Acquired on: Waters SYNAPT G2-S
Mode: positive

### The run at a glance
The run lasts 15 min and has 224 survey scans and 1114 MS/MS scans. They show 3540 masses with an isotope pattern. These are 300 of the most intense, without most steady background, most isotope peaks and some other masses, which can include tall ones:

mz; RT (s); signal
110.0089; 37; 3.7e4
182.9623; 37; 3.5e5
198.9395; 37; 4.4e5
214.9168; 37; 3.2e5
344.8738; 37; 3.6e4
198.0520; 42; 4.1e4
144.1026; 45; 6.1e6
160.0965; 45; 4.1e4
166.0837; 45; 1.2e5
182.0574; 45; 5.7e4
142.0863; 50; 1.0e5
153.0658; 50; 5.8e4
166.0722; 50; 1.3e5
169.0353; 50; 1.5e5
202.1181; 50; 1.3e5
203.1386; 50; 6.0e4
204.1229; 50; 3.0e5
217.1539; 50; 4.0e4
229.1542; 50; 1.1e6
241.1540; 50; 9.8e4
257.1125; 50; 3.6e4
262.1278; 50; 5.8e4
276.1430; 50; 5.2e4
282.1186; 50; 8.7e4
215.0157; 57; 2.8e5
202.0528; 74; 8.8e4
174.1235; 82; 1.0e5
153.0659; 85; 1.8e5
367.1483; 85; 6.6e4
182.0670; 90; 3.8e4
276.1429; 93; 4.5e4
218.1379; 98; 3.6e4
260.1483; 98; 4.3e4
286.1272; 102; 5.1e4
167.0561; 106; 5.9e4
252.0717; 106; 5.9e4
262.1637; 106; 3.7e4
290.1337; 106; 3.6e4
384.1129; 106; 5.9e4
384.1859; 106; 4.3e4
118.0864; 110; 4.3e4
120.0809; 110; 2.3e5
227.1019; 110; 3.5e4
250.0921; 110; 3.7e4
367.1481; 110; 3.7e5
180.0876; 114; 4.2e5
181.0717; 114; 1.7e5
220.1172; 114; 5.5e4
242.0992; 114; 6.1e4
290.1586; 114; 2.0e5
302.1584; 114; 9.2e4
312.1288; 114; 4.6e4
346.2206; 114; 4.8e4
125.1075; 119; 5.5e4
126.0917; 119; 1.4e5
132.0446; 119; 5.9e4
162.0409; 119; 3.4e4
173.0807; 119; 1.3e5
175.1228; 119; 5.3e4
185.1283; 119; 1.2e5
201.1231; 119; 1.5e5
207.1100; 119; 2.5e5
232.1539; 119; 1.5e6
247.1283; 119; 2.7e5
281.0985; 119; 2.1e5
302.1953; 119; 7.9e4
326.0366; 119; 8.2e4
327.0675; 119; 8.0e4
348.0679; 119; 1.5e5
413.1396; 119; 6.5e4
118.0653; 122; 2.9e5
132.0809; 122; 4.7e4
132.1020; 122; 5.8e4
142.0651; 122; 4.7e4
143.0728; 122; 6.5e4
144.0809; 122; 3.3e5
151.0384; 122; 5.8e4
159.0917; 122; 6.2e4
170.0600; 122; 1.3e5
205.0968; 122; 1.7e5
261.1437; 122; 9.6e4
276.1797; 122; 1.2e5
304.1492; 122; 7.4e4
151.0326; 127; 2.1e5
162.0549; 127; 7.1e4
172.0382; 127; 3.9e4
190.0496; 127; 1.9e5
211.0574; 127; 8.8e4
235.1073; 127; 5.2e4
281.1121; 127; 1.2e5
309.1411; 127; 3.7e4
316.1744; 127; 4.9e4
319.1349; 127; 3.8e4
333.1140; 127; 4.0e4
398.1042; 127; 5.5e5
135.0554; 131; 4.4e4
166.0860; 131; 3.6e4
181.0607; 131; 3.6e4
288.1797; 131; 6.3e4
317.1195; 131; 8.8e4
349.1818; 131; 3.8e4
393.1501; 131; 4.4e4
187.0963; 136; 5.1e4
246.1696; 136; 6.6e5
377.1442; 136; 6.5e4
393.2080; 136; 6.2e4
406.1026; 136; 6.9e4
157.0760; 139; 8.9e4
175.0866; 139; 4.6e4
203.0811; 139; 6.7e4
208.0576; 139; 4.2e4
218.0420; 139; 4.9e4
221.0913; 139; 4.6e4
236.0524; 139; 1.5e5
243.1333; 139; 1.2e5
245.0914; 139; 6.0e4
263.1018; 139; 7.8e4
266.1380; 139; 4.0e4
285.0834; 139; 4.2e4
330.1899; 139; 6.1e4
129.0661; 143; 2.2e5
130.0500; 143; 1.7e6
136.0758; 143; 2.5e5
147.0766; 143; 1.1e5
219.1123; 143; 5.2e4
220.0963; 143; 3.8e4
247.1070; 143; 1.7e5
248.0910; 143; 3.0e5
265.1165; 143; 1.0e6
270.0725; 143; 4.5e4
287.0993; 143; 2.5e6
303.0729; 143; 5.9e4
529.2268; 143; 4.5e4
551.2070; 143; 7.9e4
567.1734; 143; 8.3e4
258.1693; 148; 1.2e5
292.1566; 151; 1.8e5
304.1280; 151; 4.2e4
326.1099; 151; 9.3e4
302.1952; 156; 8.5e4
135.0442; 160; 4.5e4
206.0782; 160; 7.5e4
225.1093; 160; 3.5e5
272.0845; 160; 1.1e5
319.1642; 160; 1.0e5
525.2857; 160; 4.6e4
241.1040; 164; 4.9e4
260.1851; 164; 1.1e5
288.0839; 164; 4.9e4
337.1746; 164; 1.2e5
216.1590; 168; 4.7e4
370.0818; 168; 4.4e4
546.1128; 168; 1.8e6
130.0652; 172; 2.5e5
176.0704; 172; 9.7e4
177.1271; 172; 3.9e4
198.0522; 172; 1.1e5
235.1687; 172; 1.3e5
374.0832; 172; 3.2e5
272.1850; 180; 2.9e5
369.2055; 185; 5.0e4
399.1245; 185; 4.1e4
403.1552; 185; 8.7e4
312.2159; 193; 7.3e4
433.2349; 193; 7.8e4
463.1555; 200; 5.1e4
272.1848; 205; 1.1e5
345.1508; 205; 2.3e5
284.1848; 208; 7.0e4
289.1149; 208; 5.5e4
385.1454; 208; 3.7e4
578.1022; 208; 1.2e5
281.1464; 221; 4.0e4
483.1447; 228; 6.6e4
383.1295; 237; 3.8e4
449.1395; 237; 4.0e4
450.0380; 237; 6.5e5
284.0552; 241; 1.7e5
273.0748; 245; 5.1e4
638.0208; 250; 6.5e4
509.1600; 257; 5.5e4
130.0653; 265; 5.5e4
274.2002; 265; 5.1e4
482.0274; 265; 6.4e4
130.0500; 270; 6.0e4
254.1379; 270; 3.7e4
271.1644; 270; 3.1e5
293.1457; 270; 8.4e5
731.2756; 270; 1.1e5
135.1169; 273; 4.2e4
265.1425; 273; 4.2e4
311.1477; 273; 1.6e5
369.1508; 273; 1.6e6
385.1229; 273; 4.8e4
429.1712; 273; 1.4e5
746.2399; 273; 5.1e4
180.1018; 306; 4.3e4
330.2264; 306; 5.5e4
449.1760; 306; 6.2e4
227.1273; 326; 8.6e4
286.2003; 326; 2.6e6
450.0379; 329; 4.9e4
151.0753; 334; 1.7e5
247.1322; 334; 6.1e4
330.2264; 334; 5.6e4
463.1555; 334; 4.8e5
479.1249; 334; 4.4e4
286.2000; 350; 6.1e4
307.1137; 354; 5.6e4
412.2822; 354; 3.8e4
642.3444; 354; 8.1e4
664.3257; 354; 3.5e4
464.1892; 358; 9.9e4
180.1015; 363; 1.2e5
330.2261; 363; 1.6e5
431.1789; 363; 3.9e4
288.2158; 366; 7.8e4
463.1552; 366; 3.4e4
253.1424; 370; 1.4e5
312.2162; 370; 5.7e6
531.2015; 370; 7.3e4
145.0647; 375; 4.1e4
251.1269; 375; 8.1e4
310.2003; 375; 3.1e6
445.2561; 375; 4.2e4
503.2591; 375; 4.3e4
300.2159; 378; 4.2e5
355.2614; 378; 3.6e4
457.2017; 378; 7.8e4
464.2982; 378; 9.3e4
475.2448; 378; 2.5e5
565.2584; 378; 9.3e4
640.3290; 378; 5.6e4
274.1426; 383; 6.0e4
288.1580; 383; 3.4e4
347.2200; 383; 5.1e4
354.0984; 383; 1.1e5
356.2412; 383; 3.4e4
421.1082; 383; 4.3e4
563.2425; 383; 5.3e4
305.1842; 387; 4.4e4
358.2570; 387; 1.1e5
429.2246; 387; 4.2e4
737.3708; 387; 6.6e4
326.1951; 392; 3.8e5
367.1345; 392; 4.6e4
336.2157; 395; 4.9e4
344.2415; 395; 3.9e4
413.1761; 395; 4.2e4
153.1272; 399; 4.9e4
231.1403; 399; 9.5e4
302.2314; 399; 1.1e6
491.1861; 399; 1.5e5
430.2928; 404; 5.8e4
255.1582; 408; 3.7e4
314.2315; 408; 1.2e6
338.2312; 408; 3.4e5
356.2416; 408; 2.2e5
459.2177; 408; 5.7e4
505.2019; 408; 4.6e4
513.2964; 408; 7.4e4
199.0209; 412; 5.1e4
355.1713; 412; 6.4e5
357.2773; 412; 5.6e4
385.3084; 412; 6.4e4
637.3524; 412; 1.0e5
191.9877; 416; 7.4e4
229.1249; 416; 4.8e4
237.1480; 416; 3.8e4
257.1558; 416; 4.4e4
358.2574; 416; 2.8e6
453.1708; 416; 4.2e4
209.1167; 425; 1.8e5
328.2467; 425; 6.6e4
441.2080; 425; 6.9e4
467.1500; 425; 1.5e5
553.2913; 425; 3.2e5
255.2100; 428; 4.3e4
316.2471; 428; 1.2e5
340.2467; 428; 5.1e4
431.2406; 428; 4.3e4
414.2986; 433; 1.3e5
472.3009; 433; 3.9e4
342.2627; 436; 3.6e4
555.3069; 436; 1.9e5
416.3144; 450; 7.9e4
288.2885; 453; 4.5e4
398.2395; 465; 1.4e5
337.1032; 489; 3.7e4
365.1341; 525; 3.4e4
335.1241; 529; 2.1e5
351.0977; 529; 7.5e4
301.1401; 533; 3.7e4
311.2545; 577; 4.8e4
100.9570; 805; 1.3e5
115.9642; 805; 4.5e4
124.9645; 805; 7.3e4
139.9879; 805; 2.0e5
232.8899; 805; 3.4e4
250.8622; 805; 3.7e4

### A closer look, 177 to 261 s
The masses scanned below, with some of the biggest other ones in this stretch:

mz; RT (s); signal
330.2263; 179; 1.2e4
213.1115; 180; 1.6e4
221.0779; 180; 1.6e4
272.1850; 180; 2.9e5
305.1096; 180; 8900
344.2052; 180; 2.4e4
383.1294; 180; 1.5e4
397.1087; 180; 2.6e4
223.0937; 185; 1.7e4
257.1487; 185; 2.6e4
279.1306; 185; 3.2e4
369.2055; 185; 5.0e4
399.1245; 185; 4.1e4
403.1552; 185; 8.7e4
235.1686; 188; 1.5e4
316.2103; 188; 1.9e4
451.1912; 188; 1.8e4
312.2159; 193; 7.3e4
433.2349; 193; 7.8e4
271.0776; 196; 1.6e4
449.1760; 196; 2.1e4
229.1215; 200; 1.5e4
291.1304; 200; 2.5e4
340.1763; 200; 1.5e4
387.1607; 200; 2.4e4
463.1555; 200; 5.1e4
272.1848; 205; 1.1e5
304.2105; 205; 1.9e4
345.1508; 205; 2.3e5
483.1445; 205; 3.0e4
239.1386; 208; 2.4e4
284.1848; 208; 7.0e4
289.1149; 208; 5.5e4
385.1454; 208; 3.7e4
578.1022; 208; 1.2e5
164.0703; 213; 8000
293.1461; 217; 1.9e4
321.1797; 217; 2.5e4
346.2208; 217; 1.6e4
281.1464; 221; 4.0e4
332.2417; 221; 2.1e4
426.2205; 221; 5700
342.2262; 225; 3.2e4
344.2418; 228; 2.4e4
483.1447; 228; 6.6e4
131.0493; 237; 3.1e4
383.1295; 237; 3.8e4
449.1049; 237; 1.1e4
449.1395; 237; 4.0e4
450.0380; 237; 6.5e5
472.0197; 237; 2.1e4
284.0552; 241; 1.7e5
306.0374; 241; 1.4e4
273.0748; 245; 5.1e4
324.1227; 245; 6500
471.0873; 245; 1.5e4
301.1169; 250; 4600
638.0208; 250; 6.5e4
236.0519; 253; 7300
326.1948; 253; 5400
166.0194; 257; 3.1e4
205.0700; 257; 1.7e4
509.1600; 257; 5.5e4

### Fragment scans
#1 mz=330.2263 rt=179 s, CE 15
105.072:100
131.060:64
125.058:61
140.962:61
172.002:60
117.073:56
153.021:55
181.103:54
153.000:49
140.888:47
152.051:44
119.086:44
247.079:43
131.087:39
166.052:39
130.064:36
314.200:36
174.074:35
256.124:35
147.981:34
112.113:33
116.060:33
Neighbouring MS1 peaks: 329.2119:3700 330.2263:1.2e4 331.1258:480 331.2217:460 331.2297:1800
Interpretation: Ion formula probably C17H32NO5+. This ion alone may not settle the call. Much of the strong signal is not assigned to this ion.

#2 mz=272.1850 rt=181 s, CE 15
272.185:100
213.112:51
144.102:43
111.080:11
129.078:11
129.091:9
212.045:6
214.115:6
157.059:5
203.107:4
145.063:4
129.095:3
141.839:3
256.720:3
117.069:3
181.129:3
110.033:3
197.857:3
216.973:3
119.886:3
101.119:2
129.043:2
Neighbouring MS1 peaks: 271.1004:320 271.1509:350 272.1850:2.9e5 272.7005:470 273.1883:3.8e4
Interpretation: Ion formula probably C14H26NO4+. Likely class: Fatty Acyls.
Peaks: 111.080 = C7H11O+; 117.069 = C9H9+; 129.091 = C7H13O2+; 144.102 = C7H14NO2+; 213.112 = C11H17O4+ loss of C3H9N; 272.185 = C14H26NO4+ (precursor)

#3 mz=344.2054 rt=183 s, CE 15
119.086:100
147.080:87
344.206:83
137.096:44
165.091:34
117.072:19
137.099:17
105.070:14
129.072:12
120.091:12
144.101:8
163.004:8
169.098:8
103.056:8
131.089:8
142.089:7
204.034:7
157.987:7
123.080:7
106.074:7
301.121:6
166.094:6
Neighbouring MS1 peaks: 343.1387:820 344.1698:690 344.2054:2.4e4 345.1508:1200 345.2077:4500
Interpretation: Ion formula probably C17H30NO6+.
Peaks: 105.070 = C8H9+; 119.086 = C9H11+; 123.080 = C8H11O+; 137.096 = C9H13O+; 144.101 = C7H14NO2+; 147.080 = C10H11O+; 165.091 = C10H13O2+; 344.206 = C17H30NO6+ (precursor)

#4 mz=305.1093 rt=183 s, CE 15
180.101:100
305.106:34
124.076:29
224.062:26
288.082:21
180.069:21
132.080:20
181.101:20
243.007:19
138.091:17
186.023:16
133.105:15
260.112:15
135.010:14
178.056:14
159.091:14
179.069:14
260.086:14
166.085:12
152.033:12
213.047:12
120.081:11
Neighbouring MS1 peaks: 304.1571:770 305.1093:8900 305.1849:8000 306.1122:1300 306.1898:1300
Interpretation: Low-mass fragments fit 120.081 C8H10N+. Tentative formulas, best first: C12H22N2O3PS+, score 0.19. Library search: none. The spectrum may be mixed.

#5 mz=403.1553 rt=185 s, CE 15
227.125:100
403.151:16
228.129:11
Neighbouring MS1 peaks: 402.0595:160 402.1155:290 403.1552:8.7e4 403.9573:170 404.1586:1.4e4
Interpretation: The ion is C16H28NaO10+. This scan alone may not settle the call.
Peaks: 227.125 = C10H20NaO4+

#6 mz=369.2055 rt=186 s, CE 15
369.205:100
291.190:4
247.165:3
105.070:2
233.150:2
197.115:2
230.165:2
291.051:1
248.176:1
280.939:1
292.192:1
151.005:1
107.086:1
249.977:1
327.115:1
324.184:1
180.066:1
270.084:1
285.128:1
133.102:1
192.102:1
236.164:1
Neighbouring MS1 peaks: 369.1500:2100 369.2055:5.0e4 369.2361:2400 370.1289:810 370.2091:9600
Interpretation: Neutral losses: CH3NO to 324.184. Low-mass fragments fit 133.102 C10H13+, 107.086 C8H11+, 105.070 C8H9+. No formula scored well. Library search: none.

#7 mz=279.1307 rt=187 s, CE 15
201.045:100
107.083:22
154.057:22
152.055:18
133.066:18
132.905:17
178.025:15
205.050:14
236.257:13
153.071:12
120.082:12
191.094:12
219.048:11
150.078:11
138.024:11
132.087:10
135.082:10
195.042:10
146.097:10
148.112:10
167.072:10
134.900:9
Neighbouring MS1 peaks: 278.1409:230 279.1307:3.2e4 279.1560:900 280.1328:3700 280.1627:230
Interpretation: The ion is C12H20N2NaO4+. This scan alone may not settle the call.

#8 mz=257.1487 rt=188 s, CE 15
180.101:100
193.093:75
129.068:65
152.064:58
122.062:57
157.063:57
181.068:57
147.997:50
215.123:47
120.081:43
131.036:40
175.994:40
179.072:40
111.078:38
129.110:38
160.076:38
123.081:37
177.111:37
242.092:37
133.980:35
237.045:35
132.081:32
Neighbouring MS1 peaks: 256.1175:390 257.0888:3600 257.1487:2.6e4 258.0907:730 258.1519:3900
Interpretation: Ion formula probably C12H21N2O4+. This ion alone may not settle the call. Much of the strong signal is not assigned to this ion.

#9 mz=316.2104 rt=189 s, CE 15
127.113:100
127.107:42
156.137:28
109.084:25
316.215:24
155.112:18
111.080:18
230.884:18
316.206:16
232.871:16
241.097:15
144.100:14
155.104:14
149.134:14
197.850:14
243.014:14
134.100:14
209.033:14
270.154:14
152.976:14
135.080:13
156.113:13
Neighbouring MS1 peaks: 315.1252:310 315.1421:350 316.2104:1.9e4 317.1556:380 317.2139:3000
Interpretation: Ion formula probably C16H30NO5+. This scan alone may not settle the call. Much of the strong signal is not assigned to this ion.

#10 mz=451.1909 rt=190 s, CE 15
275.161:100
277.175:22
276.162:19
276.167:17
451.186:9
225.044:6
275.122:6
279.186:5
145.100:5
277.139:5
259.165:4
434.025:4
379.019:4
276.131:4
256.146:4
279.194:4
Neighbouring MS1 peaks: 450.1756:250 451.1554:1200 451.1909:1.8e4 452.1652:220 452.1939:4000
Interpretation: Neutral losses: C6H8O6 to 275.161. Tentative formulas, best first: C18H31N2O11+, score 0.17. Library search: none.

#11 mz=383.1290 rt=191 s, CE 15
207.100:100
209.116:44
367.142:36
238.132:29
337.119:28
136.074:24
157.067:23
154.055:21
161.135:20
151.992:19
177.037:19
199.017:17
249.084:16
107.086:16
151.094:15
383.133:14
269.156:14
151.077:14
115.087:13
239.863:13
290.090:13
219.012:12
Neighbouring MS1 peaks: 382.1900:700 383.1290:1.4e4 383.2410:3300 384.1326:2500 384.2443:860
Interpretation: Low-mass fragments fit 115.087 C5H11N2O+, 107.086 C8H11+. No formula scored well. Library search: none.

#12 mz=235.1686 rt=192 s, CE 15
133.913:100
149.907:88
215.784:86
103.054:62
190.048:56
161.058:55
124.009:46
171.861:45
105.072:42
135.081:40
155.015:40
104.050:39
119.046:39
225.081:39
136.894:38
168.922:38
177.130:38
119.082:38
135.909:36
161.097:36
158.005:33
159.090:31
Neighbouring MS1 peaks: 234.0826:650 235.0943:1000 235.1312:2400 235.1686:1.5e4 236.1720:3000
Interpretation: Ion formula probably C15H23O2+. This scan alone may not settle the call. Much of the strong signal is not assigned to this ion.

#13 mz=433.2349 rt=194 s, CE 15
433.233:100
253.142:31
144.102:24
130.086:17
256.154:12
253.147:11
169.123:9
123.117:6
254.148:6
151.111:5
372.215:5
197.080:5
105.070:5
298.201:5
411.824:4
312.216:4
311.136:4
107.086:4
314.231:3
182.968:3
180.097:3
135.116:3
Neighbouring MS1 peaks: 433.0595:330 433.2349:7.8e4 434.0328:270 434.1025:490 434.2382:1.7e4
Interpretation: Ion formula probably C20H37N2O6S+. This scan alone may not settle the call.
Peaks: 105.070 = C8H9+; 107.086 = C8H11+; 123.117 = C9H15+; 130.086 = C6H12NO2+; 135.116 = C10H15+; 144.102 = C7H14NO2+; 151.111 = C10H15O+; 169.123 = C10H17O2+; 197.080 = C10H13O4+; 253.142 = C14H21O4+; 253.147 = C11H25O4S+; 256.154 = C13H22NO4+; 298.201 = C16H28NO4+; 312.216 = C17H30NO4+; 314.231 = C17H32NO4+; 433.233 = C20H37N2O6S+ (precursor)

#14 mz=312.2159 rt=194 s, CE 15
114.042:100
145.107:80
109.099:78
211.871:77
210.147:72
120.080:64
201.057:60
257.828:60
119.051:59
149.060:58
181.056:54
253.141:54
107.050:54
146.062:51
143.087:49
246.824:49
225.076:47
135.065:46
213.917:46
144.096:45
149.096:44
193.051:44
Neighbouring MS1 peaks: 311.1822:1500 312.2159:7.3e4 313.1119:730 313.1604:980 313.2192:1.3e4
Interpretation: Appears at about the same time as scan 13, which has this ion among its fragments, so it may be a piece broken off in the ion source. From this scan alone: Ion formula probably C17H30NO4+. This scan alone may not settle the call. Much of the strong signal is not assigned to this ion.

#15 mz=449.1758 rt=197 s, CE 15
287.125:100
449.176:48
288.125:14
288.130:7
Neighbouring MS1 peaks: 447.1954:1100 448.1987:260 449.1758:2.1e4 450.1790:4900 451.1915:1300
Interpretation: Ion C21H30NaO9+, likely [M+Na]+ of C21H30O9; structure open.
Peaks: 287.125 = C15H20NaO4+; 449.176 = C21H30NaO9+ (precursor)

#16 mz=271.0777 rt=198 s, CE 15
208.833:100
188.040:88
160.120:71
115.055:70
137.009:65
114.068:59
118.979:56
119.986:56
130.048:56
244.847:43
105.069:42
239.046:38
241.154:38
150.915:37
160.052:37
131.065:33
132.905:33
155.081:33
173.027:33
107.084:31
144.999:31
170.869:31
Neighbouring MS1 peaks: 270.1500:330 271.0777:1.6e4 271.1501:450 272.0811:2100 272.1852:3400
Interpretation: Low-mass fragments fit 115.055 C9H7+. No formula scored well. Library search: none.

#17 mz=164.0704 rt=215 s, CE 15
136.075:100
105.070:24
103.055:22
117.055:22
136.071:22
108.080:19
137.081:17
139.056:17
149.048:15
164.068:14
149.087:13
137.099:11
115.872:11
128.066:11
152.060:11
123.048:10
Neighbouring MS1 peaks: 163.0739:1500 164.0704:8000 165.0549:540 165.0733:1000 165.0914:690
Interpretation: Ion formula probably C9H10NO2+.
Possible structures (probability): Adrenalone, CNCC(=O)c1ccc(O)c(O)c1 as [M+H-H2O]+, p=0.17; 1-methyl-6,7-dihydroindole-2,3-dione, CN1C(=O)C(=O)C2=C1CCC=C2 as [M+H]+, p=0.12; 1-methyl-4,5-dihydroindole-2,3-dione, CN1C(=O)C(=O)C2=C1C=CCC2 as [M+H]+, p=0.06; COc1cc2n(c(=O)c1)C=CC2 as [M+H]+ (in silico), p=0.03; not listed, p=0.62
Peaks: 103.055 = C8H7+ loss of CH3NO2; 105.070 = C8H9+ loss of CHNO2; 108.080 = C7H10N+ loss of C2O2; 136.075 = C8H10NO+ loss of CO

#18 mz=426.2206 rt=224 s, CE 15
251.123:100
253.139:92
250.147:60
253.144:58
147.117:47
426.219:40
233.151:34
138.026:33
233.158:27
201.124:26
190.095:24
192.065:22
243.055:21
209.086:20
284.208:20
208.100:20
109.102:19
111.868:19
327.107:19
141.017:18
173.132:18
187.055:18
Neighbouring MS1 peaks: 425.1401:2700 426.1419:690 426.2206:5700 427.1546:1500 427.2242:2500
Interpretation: Low-mass fragments fit 147.117 C11H15+, 109.102 C8H13+. No formula scored well. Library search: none.

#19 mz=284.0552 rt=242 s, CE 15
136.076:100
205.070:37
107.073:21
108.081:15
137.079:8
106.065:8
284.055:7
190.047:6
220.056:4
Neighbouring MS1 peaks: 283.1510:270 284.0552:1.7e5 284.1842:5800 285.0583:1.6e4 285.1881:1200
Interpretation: Ion C10H13F3NO3S+, likely [M+H]+ of C10H12F3NO3S; structure open. Likely class: Pyridines and derivatives.
Possible structures for C10H12F3NO3S [M+H]+ (probability): Cc1c(OCC(F)(F)F)ccnc1CS(C)(=O)=O, p=0.33; Cc1c(OCC(F)(F)F)ccnc1CS(=O)CO, p=0.08; not listed, p=0.59
Peaks: 190.047 = C8H7F3NO+ loss of C2H6O2S; 284.055 = C10H13F3NO3S+ (precursor)

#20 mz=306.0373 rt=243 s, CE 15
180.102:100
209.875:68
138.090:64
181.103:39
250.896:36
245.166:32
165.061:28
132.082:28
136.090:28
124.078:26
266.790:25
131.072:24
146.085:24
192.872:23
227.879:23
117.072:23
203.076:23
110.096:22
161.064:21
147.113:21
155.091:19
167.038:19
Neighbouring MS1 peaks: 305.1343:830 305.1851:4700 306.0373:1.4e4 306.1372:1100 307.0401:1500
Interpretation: Comes out with scan 19, and together they fit one molecule, C10H12F3NO3S, as [M+H]+ there and [M+Na]+ here. The ion is then C10H12F3NNaO3S+.

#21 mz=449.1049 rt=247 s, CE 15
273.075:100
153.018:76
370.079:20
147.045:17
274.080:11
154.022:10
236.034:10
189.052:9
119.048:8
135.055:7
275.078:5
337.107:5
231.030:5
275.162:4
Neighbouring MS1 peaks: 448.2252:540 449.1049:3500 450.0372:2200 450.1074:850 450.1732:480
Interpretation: Ion formula probably C21H21O11+. Likely class: Flavonoids.
Peaks: 119.048 = C8H7O+; 147.045 = C9H7O2+; 153.018 = C7H5O4+; 231.030 = C12H7O5+; 273.075 = C15H13O5+; 275.078 = C11H15O8+; 337.107 = C20H17O5+

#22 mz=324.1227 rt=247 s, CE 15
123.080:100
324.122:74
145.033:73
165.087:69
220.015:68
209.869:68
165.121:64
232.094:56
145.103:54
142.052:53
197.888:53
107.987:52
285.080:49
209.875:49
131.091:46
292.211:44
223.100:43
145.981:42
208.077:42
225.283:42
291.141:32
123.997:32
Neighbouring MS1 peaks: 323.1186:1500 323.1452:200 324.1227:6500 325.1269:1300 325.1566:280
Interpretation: Ion formula probably C19H18NO4+. Much of the strong signal is not assigned to this ion.

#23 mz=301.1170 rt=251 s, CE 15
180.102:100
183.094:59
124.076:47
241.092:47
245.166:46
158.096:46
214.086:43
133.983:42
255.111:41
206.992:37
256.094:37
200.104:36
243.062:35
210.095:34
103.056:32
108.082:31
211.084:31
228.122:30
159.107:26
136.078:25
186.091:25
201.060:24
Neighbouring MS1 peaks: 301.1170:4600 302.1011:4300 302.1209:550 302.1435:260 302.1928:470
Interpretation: Ion formula probably C16H17N2O4+. This scan alone may not settle the call.

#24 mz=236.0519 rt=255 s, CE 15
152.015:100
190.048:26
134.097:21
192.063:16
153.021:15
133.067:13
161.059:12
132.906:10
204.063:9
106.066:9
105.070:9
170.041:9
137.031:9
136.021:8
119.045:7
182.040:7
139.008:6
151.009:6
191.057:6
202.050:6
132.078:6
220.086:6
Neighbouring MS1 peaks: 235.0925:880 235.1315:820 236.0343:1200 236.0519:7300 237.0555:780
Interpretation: Neutral losses: CO2 to 192.063, CH2O2 to 190.048. Low-mass fragments fit 106.066 C7H8N+. Tentative formulas, best first: C7H14N3O2S2+, score 0.13. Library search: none.

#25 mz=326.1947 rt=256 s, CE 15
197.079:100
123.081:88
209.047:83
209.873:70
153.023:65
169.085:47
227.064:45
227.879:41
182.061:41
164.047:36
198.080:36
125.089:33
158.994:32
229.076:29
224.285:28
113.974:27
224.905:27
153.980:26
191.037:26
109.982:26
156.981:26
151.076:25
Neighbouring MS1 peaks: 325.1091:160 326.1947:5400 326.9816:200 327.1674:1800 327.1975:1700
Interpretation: Low-mass fragments fit 123.081 C8H11O+. No formula scored well. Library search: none.

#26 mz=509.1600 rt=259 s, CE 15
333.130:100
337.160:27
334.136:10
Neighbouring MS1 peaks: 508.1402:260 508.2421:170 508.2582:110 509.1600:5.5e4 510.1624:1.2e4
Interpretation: Ion formula probably C22H30NaO12+. This scan alone may not settle the call.
Peaks: 333.130 = C16H22NaO6+; 337.160 = C16H26NaO6+

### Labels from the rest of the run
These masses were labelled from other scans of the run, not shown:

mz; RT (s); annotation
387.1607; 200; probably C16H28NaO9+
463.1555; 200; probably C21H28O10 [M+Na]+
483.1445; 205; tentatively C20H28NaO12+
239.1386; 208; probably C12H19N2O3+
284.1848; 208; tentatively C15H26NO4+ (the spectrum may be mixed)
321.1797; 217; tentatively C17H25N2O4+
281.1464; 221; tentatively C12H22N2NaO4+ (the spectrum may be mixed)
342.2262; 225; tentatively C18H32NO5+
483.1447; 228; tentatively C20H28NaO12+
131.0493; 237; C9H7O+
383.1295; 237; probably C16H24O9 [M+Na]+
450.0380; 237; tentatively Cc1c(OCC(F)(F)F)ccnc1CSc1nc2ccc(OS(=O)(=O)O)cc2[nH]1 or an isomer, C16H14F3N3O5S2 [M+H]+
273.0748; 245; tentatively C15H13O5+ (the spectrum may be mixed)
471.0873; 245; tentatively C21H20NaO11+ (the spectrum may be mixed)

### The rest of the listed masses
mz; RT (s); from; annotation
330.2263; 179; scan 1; tentatively C17H32NO5+ (the spectrum may be mixed)
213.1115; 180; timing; probably an in-source fragment of the molecule that gives 272.1850 (tentatively C14H26NO4+)
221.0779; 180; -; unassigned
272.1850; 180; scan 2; tentatively C14H26NO4+
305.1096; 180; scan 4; unassigned
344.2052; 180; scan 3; tentatively C17H30NO6+
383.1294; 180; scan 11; unassigned
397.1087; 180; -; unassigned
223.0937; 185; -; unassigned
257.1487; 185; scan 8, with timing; tentatively C12H21N2O4+ (the spectrum may be mixed), though it may just be [M+Na]+ of the molecule that gives 235.1686 (tentatively C15H22O2)
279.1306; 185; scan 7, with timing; probably C12H20N2NaO4+, though it may just be [M+2Na-H]+ of the molecule that gives 235.1686 (tentatively C15H22O2)
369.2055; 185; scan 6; unassigned
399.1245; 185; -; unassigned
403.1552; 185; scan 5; probably C16H28NaO10+
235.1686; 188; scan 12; tentatively C15H23O2+ (the spectrum may be mixed)
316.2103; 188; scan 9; tentatively C16H30NO5+ (the spectrum may be mixed)
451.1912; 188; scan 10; unassigned
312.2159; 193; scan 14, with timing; C17H30NO4+, probably an in-source fragment of the molecule that gives 433.2349 (tentatively C20H37N2O6S+)
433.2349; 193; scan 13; tentatively C20H37N2O6S+
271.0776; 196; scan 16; unassigned
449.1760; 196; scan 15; probably C21H30O9 [M+Na]+
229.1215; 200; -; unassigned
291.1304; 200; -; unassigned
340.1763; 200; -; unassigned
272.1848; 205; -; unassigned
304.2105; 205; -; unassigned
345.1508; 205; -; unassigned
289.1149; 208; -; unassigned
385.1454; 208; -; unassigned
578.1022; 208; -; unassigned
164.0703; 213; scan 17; tentatively C9H10NO2+
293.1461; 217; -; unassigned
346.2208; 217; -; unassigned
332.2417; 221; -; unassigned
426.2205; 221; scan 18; unassigned
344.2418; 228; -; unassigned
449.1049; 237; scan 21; tentatively C21H21O11+
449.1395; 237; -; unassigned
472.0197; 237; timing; probably [M+Na]+ of the molecule that gives 450.0380 (C16H14F3N3O5S2)
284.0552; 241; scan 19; probably C10H12F3NO3S [M+H]+
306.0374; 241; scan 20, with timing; probably [M+Na]+ of the molecule that gives 284.0552 (C10H12F3NO3S)
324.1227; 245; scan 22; tentatively C19H18NO4+ (the spectrum may be mixed)
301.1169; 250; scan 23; tentatively C16H17N2O4+
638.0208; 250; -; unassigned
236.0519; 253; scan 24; unassigned
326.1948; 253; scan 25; unassigned
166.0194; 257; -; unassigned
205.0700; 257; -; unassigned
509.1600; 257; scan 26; tentatively C22H30NaO12+

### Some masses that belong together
- At 237 s, 2 masses probably come from one molecule, tentatively Cc1c(OCC(F)(F)F)ccnc1CSc1nc2ccc(OS(=O)(=O)O)cc2[nH]1 or an isomer (C16H14F3N3O5S2): 450.0380 [M+H]+ and 472.0197 [M+Na]+.
- At 241 s, 2 masses probably come from one molecule, C10H12F3NO3S: 284.0552 [M+H]+ and 306.0374 [M+Na]+.